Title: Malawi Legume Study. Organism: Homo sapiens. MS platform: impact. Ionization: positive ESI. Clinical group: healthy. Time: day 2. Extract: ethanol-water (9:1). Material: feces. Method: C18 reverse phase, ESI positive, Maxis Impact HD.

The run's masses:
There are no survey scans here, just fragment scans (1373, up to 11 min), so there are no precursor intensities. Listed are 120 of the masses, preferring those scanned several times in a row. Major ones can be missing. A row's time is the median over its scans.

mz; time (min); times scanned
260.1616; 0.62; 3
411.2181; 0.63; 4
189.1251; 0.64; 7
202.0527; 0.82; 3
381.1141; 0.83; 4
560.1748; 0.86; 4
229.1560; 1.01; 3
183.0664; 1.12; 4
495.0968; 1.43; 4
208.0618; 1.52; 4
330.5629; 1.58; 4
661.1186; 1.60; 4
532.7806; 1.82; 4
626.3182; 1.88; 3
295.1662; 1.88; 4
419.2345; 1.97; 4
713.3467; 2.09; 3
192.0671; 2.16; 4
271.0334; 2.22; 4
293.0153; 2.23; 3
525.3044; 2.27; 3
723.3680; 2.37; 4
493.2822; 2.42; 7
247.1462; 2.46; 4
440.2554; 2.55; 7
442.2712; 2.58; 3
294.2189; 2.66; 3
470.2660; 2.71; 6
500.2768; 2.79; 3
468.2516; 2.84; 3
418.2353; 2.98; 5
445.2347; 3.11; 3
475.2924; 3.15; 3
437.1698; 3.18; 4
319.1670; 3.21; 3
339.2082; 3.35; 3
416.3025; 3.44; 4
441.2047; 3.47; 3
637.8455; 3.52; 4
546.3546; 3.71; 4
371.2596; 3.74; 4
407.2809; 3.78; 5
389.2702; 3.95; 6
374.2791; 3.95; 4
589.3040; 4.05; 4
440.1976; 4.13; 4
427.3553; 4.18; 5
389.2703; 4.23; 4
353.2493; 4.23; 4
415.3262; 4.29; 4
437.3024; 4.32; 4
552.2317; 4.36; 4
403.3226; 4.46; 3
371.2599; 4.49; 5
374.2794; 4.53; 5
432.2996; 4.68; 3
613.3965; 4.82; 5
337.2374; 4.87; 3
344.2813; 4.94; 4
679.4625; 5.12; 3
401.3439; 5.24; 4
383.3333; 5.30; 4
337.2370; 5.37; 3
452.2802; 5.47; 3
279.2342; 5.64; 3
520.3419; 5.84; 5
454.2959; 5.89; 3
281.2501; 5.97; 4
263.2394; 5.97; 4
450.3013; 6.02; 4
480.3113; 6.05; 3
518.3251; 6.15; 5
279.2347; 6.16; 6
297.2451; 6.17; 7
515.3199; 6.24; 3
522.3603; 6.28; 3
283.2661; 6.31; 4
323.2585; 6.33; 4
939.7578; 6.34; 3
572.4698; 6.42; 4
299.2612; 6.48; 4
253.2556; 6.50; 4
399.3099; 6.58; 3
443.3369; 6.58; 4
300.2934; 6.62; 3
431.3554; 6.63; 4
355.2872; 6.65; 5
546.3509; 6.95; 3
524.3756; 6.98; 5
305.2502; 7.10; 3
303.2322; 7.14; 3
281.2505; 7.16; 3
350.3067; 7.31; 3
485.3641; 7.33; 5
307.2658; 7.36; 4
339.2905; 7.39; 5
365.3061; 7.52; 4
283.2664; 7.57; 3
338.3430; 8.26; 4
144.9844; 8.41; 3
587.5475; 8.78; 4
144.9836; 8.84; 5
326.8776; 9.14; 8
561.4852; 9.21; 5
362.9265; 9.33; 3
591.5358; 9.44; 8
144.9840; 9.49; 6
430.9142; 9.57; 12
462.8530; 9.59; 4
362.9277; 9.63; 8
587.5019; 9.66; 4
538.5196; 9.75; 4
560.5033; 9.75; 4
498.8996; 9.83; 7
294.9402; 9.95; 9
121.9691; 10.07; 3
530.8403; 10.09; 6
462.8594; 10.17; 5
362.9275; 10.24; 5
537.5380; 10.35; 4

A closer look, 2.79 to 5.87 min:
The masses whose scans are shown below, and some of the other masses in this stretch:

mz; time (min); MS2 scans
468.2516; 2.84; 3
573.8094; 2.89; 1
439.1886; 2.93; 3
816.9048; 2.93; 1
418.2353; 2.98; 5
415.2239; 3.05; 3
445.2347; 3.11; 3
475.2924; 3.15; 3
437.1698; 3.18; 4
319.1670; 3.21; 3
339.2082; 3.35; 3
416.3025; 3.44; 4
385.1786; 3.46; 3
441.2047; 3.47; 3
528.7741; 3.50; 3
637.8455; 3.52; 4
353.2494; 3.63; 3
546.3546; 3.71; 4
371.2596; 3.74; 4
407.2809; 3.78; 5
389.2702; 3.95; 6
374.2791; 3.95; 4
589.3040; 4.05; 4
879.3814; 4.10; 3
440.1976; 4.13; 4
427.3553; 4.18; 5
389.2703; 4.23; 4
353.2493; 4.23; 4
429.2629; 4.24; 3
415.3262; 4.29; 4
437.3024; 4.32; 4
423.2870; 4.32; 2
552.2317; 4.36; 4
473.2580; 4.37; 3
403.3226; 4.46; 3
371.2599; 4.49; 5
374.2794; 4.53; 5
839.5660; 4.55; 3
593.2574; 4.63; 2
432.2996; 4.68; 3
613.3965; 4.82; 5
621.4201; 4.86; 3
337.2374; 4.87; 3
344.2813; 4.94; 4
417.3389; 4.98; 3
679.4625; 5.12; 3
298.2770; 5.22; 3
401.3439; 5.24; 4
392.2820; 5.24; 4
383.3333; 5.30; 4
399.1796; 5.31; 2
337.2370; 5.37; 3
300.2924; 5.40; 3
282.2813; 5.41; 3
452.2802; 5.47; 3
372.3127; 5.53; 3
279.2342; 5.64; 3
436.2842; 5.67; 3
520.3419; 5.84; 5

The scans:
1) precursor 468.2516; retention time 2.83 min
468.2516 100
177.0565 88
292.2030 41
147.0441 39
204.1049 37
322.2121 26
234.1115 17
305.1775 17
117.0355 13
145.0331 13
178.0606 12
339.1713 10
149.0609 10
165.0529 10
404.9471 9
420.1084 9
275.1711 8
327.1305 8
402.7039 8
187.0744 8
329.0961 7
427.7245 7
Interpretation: Tentatively COc1cc(C=CC(=O)NCCCCNCCCNC(=O)C=Cc2ccc(O)cc2)ccc1O or a related isomer (C26H33N3O5, [M+H]+).
Structure candidates for C26H33N3O5 [M+H]+, most likely first:
COc1cc(C=CC(=O)NCCCCNCCCNC(=O)C=Cc2ccc(O)cc2)ccc1O 0.18
COc1cc(C=CC(=O)N(CCCCN)CCCNC(=O)C=Cc2ccc(O)cc2)ccc1O 0.14
COc1cc(C=CC(=O)NCCCNCCCCNC(=O)C=Cc2ccc(O)cc2)ccc1O 0.11
COc1cc(C=CC(=O)NCCCN(CCCCN)C(=O)C=Cc2ccc(O)cc2)ccc1O 0.08
COc1cc(C=CC(=O)N(CCCN)CCCCNC(=O)C=Cc2ccc(O)cc2)ccc1O 0.07
not listed 0.42
Annotated peaks:
m/z 117.0355 C8H5O+
m/z 147.0441 C9H7O2+
m/z 149.0609 C9H9O2+
m/z 165.0529 C4H9N2O5+
m/z 177.0565 C10H9O3+
m/z 187.0744 C7H11N2O4+
m/z 204.1049 C12H14NO2+
m/z 292.2030 C16H26N3O2+
m/z 305.1775 C18H25O4+
m/z 322.2121 C17H28N3O3+
m/z 339.1713 C20H23N2O3+
m/z 468.2516 C26H34N3O5+ precursor

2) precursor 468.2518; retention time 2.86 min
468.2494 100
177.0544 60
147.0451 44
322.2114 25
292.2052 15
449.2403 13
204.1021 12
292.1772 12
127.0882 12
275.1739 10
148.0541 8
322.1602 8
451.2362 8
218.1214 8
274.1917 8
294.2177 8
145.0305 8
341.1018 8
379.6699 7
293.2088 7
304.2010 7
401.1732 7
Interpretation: C26H34N3O5+; most likely C26H33N3O5 as [M+H]+. No structure assigned.
Structure candidates for C26H33N3O5 [M+H]+, most likely first:
COc1cc(C=CC(=O)N(CCCN)CCCCNC(=O)C=Cc2ccc(O)cc2)ccc1O 0.09
COc1cc(C=CC(=O)NCCCCN(CCCN)C(=O)C=Cc2ccc(O)cc2)ccc1O 0.09
COc1cc(C=CC(=O)NCCCCNCCCNC(=O)C=Cc2ccc(O)cc2)ccc1O 0.08
COc1cc(C=CC(=O)NCCCNCCCCNC(=O)C=Cc2ccc(O)cc2)ccc1O 0.05
COc1cc(C=CC(=O)NCCCN(CCCCN)C(=O)C=Cc2ccc(O)cc2)ccc1O 0.05
not listed 0.64
Annotated peaks:
m/z 127.0882 C6H11N2O+
m/z 145.0305 C9H5O2+
m/z 147.0451 C9H7O2+
m/z 204.1021 C12H14NO2+
m/z 218.1214 C13H16NO2+
m/z 274.1917 C16H24N3O+
m/z 294.2177 C16H28N3O2+
m/z 322.2114 C17H28N3O3+
m/z 468.2494 C26H34N3O5+ precursor

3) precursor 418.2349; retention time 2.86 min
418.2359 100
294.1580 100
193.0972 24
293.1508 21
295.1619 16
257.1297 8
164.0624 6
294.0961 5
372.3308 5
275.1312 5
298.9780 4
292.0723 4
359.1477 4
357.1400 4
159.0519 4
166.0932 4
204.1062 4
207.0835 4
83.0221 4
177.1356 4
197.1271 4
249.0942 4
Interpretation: Best ion formula, uncertain: C23H28N7O+. A better scan would help confirm this.
Structure candidates for C23H27N7O [M+H]+, most likely first:
O=C1NCC2(CCCC2)n2c1cc1cnc(Nc3ccc(N4CCCCC4)cn3)nc12 0.13
[C-]#[N+]c1c(C2CCNCC2)cc(Nc2cc(C)[nH]n2)nc1NCCOc1ccccc1 0.05
not listed 0.82
Annotated peaks:
m/z 275.1312 C17H15N4+
m/z 293.1508 C16H17N6+
m/z 418.2359 C23H28N7O+ precursor

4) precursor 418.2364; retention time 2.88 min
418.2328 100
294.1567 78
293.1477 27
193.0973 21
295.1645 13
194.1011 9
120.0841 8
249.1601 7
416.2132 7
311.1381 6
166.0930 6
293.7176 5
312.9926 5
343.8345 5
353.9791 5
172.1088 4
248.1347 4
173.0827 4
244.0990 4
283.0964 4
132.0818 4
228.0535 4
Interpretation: Best ion formula, uncertain: C23H28N7O+. A better scan would help confirm this.

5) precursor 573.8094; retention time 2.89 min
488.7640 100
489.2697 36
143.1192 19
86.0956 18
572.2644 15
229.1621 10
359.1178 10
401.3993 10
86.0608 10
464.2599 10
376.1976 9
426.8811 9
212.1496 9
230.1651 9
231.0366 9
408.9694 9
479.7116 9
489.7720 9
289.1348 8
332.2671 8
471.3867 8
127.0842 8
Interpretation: By mass alone: 86.0956 C5H12N+, 86.0608 C4H8NO+. Possible markers: 86.0956 (leucine or isoleucine immonium). No formula scored well. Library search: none.

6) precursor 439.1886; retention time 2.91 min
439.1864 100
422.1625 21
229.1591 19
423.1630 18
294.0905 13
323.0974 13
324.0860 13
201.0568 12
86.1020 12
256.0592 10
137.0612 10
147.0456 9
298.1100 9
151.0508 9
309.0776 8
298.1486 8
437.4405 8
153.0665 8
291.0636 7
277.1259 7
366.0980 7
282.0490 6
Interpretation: Best ion formula, uncertain: C24H27N2O6+. A better scan would help confirm this.
Annotated peaks:
m/z 137.0612 C8H9O2+
m/z 147.0456 C9H7O2+
m/z 151.0508 C7H7N2O2+
m/z 153.0665 C7H9N2O2+
m/z 201.0568 C12H9O3+
m/z 229.1591 C16H21O+
m/z 277.1259 C19H17O2+
m/z 291.0636 C13H11N2O6+
m/z 298.1100 C17H16NO4+
m/z 309.0776 C18H13O5+
m/z 324.0860 C18H14NO5+
m/z 366.0980 C20H16NO6+
m/z 422.1625 C24H24NO6+
m/z 423.1630 C23H23N2O6+
m/z 439.1864 C24H27N2O6+ precursor

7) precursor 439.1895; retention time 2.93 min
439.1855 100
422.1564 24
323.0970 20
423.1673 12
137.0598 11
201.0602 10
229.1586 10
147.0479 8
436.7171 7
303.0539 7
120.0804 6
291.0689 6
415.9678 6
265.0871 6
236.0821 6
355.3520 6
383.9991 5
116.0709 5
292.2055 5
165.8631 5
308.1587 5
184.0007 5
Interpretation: Best ion formula, uncertain: C24H27N2O6+. A better scan would help confirm this.

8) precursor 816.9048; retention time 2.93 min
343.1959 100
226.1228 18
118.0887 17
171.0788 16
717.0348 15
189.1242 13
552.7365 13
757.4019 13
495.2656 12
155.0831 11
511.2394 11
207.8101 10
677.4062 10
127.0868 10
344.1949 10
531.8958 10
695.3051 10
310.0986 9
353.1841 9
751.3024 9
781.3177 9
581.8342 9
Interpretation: By mass alone: 118.0887 C5H12NO2+. No formula scored well. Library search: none.

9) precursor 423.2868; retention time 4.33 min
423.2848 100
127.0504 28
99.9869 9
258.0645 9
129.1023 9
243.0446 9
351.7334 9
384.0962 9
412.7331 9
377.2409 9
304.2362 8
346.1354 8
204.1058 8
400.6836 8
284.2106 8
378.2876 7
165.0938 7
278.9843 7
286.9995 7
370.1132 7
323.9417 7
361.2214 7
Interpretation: No formula scored well. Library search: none.

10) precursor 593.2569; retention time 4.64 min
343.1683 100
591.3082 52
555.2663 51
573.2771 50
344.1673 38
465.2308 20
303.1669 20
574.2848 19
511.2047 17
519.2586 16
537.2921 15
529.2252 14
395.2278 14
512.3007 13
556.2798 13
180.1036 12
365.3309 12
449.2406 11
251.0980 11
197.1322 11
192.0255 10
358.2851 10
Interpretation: Losses from the precursor: C2H2O3 to 519.2586. No formula scored well. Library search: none.

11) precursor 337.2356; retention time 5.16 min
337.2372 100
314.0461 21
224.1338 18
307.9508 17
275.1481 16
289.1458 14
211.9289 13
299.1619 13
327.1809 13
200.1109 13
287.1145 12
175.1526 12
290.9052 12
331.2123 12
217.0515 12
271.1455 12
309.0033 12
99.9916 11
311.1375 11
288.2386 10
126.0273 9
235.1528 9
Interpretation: Best ion formula, uncertain: C20H33O4+. A better scan would help confirm this.

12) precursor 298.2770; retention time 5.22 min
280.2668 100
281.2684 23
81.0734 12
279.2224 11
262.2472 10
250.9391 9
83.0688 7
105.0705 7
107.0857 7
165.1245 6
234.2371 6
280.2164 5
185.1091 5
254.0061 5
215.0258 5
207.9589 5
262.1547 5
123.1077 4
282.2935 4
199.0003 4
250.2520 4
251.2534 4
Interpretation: C18H36NO2+; most likely C18H35NO2 as [M+H]+. No structure assigned.
Annotated peaks:
m/z 105.0705 C8H9+
m/z 107.0857 C8H11+
m/z 250.2520 C17H32N+
m/z 280.2668 C18H34NO+

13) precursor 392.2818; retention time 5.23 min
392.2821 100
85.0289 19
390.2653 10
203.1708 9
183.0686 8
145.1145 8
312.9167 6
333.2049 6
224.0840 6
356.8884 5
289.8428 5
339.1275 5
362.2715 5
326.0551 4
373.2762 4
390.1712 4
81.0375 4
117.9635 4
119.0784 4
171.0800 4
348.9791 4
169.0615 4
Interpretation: Best ion formula, uncertain: C23H38NO4+.

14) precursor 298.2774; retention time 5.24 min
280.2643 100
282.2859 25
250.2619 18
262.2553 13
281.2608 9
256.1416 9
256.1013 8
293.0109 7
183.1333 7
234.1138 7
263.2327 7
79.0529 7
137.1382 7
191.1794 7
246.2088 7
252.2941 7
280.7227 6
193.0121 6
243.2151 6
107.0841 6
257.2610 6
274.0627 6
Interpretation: Best ion formula, uncertain: C18H36NO2+.
Structure candidates for C18H35NO2 [M+H]+, most likely first:
Cassine, CC(=O)CCCCCCCCCCC1CCC(O)C(C)N1 0.14
13-hexyl-5-hydroxy-azacyclotridecan-2-one, CCCCCCC1CCCCCCCC(O)CCC(=O)N1 0.03
not listed 0.83
Annotated peaks:
m/z 79.0529 C6H7+
m/z 262.2553 C18H32N+
m/z 280.2643 C18H34NO+

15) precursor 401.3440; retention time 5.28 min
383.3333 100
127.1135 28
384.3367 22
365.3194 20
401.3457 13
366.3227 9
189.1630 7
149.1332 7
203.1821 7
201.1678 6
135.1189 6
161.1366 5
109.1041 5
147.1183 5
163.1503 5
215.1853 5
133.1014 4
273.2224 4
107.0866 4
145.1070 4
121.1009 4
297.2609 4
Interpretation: Tentatively 24-oxocholesterol (LMST01010133), CC(C)C(=O)CCC(C)C1CCC2C3CC=C4CC(O)CCC4(C)C3CCC12C or a related isomer (C27H44O2, [M+H]+). Class: Steroids and steroid derivatives.
Structure candidates for C27H44O2 [M+H]+, most likely first:
24-oxocholesterol (LMST01010133), CC(C)C(=O)CCC(C)C1CCC2C3CC=C4CC(O)CCC4(C)C3CCC12C 0.27
not listed 0.73
Annotated peaks:
m/z 107.0866 C8H11+
m/z 127.1135 C8H15O+
m/z 133.1014 C10H13+
m/z 135.1189 C10H15+
m/z 147.1183 C11H15+
m/z 149.1332 C11H17+
m/z 163.1503 C12H19+
m/z 189.1630 C14H21+
m/z 203.1821 C15H23+
m/z 273.2224 C19H29O+
m/z 365.3194 C27H41+
m/z 383.3333 C27H43O+
m/z 401.3457 C27H45O2+ precursor

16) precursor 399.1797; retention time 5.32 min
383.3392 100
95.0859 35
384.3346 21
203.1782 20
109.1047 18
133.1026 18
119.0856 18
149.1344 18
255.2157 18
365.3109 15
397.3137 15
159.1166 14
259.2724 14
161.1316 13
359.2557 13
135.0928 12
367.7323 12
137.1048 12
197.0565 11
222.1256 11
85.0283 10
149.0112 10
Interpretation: By mass alone: 149.1344 C11H17+, 133.1026 C10H13+. No formula scored well. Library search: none.

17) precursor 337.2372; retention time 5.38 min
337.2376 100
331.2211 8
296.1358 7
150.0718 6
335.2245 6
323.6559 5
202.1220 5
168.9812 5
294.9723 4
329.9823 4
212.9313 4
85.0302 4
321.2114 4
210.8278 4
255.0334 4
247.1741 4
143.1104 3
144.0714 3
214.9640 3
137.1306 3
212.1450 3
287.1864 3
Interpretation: Best ion formula, uncertain: C20H33O4+. A better scan would help confirm this.

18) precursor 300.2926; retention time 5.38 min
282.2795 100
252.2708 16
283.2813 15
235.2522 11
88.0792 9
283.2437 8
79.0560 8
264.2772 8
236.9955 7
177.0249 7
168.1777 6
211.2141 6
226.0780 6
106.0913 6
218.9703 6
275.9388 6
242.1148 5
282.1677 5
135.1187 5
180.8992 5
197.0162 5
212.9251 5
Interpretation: C18H38NO2+; most likely C18H37NO2 as [M+H]+. No structure assigned.
Annotated peaks:
m/z 79.0560 C6H7+
m/z 135.1187 C10H15+
m/z 168.1777 C11H22N+
m/z 252.2708 C17H34N+
m/z 282.2795 C18H36NO+

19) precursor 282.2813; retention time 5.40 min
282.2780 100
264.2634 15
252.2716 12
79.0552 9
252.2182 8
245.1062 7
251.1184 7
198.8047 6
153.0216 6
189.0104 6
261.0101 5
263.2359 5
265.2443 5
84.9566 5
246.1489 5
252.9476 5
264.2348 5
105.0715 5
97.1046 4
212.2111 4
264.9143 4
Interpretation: The ion is C18H36NO+. A better scan would help confirm this.

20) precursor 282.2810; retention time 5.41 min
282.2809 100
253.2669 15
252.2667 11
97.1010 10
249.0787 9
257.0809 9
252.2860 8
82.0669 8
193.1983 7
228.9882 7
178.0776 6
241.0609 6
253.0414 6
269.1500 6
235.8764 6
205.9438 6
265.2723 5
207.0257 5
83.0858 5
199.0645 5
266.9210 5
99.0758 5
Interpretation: The ion is C18H36NO+. A better scan would help confirm this.

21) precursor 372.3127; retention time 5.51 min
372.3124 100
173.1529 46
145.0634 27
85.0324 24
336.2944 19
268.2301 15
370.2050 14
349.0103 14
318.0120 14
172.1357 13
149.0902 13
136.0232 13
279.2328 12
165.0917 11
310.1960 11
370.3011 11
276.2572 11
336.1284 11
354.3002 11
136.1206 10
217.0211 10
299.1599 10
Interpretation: The ion is C21H42NO4+. A better scan would help confirm this.

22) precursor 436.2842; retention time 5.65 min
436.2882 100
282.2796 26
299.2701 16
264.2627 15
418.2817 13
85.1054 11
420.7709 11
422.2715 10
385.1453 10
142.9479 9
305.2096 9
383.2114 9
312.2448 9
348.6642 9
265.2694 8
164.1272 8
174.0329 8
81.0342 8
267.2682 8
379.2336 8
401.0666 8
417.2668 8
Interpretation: Best ion formula, uncertain: C21H43NO6P+. A better scan would help confirm this.

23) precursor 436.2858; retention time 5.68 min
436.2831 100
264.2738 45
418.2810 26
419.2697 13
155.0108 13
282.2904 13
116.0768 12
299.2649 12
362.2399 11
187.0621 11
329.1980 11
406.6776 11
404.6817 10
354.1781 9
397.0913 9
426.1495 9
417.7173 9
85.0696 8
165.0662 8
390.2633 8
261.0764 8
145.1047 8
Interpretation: Best ion formula, uncertain: C21H43NO6P+. A better scan would help confirm this.

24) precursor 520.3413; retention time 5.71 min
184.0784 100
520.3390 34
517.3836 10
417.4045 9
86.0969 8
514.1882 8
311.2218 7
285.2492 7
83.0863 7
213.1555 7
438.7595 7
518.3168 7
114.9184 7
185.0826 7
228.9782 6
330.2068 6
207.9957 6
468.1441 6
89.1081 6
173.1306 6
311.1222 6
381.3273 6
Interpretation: Tentatively the lipid LPC 18:2 (C26H50NO7P, [M+H]+).
Annotated peaks:
m/z 83.0863 C6H11+
m/z 86.0969 C5H12N+
m/z 184.0784 C12H10NO+
m/z 311.2218 C18H31O4+
m/z 330.2068 C13H33NO6P+
m/z 520.3390 C26H51NO7P+ precursor

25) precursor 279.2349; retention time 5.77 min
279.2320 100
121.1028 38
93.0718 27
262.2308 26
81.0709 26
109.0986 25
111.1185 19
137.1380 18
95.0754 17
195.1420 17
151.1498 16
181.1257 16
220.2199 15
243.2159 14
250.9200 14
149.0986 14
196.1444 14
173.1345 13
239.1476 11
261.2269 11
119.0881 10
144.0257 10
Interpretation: Losses from the precursor: H2O to 261.2269, 2 H2O to 243.2159. By mass alone: 151.1498 C11H19+, 121.1028 C9H13+, 111.1185 C8H15+, 93.0718 C7H9+. No formula scored well. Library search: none.

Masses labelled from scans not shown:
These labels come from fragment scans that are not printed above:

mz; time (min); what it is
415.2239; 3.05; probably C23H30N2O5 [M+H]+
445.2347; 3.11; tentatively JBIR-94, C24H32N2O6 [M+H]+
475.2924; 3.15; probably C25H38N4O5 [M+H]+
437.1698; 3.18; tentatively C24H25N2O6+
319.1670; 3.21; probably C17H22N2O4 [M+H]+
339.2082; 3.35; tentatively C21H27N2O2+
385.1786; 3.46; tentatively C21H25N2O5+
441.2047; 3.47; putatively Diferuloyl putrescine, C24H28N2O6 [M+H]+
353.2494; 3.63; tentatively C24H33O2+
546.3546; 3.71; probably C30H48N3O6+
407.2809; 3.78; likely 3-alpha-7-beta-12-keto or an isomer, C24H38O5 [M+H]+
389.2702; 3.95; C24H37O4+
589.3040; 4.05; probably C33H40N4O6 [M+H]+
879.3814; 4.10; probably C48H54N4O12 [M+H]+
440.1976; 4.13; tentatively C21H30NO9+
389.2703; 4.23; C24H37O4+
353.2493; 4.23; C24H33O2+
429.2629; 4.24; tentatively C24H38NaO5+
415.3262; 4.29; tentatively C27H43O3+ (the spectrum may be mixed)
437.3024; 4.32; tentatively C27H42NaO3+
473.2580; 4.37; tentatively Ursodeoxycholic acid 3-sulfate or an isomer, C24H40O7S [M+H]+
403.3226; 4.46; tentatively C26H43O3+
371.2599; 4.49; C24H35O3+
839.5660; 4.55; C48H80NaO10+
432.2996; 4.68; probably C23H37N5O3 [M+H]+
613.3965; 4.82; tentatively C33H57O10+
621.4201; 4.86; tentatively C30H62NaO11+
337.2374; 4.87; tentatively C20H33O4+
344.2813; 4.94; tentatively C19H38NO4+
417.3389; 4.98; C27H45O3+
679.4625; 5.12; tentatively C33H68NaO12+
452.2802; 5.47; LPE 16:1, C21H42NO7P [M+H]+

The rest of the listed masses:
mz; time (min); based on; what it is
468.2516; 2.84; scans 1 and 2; tentatively COc1cc(C=CC(=O)NCCCCNCCCNC(=O)C=Cc2ccc(O)cc2)ccc1O or an isomer, C26H33N3O5 [M+H]+
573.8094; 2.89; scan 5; no label
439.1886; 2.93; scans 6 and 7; tentatively C24H27N2O6+
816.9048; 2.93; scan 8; no label
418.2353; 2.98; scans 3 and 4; tentatively C23H28N7O+
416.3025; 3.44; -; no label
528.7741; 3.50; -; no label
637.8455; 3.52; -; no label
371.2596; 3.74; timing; probably [M+H-2H2O]+ of the molecule that gives 407.2809 (likely 3-alpha-7-beta-12-keto or an isomer)
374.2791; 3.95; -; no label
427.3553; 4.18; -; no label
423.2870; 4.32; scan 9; no label
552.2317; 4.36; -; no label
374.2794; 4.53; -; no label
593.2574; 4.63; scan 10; no label
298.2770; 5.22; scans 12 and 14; probably C18H35NO2 [M+H]+
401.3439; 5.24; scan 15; tentatively 24-oxocholesterol (LMST01010133) or an isomer, C27H44O2 [M+H]+
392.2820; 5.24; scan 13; tentatively C23H38NO4+
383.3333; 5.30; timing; probably [M+H-H2O]+ of the molecule that gives 401.3439 (tentatively 24-oxocholesterol (LMST01010133) or an isomer)
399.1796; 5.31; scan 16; no label
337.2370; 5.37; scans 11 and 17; tentatively C20H33O4+
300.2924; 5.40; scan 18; probably C18H37NO2 [M+H]+
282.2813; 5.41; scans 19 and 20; probably C18H36NO+
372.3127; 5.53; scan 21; probably C21H42NO4+
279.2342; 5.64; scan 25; no label
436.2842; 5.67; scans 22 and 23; tentatively C21H43NO6P+
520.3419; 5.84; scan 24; tentatively LPC 18:2, C26H50NO7P [M+H]+

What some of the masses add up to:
- At 3.78 min, 2 masses probably come from one molecule, likely 3-alpha-7-beta-12-keto or an isomer (C24H38O5): 407.2809 [M+H]+ and 371.2596 [M+H-2H2O]+.
- At 5.24 min, 2 masses probably come from one molecule, tentatively 24-oxocholesterol (LMST01010133) or an isomer (C27H44O2): 401.3439 [M+H]+ and 383.3333 [M+H-H2O]+.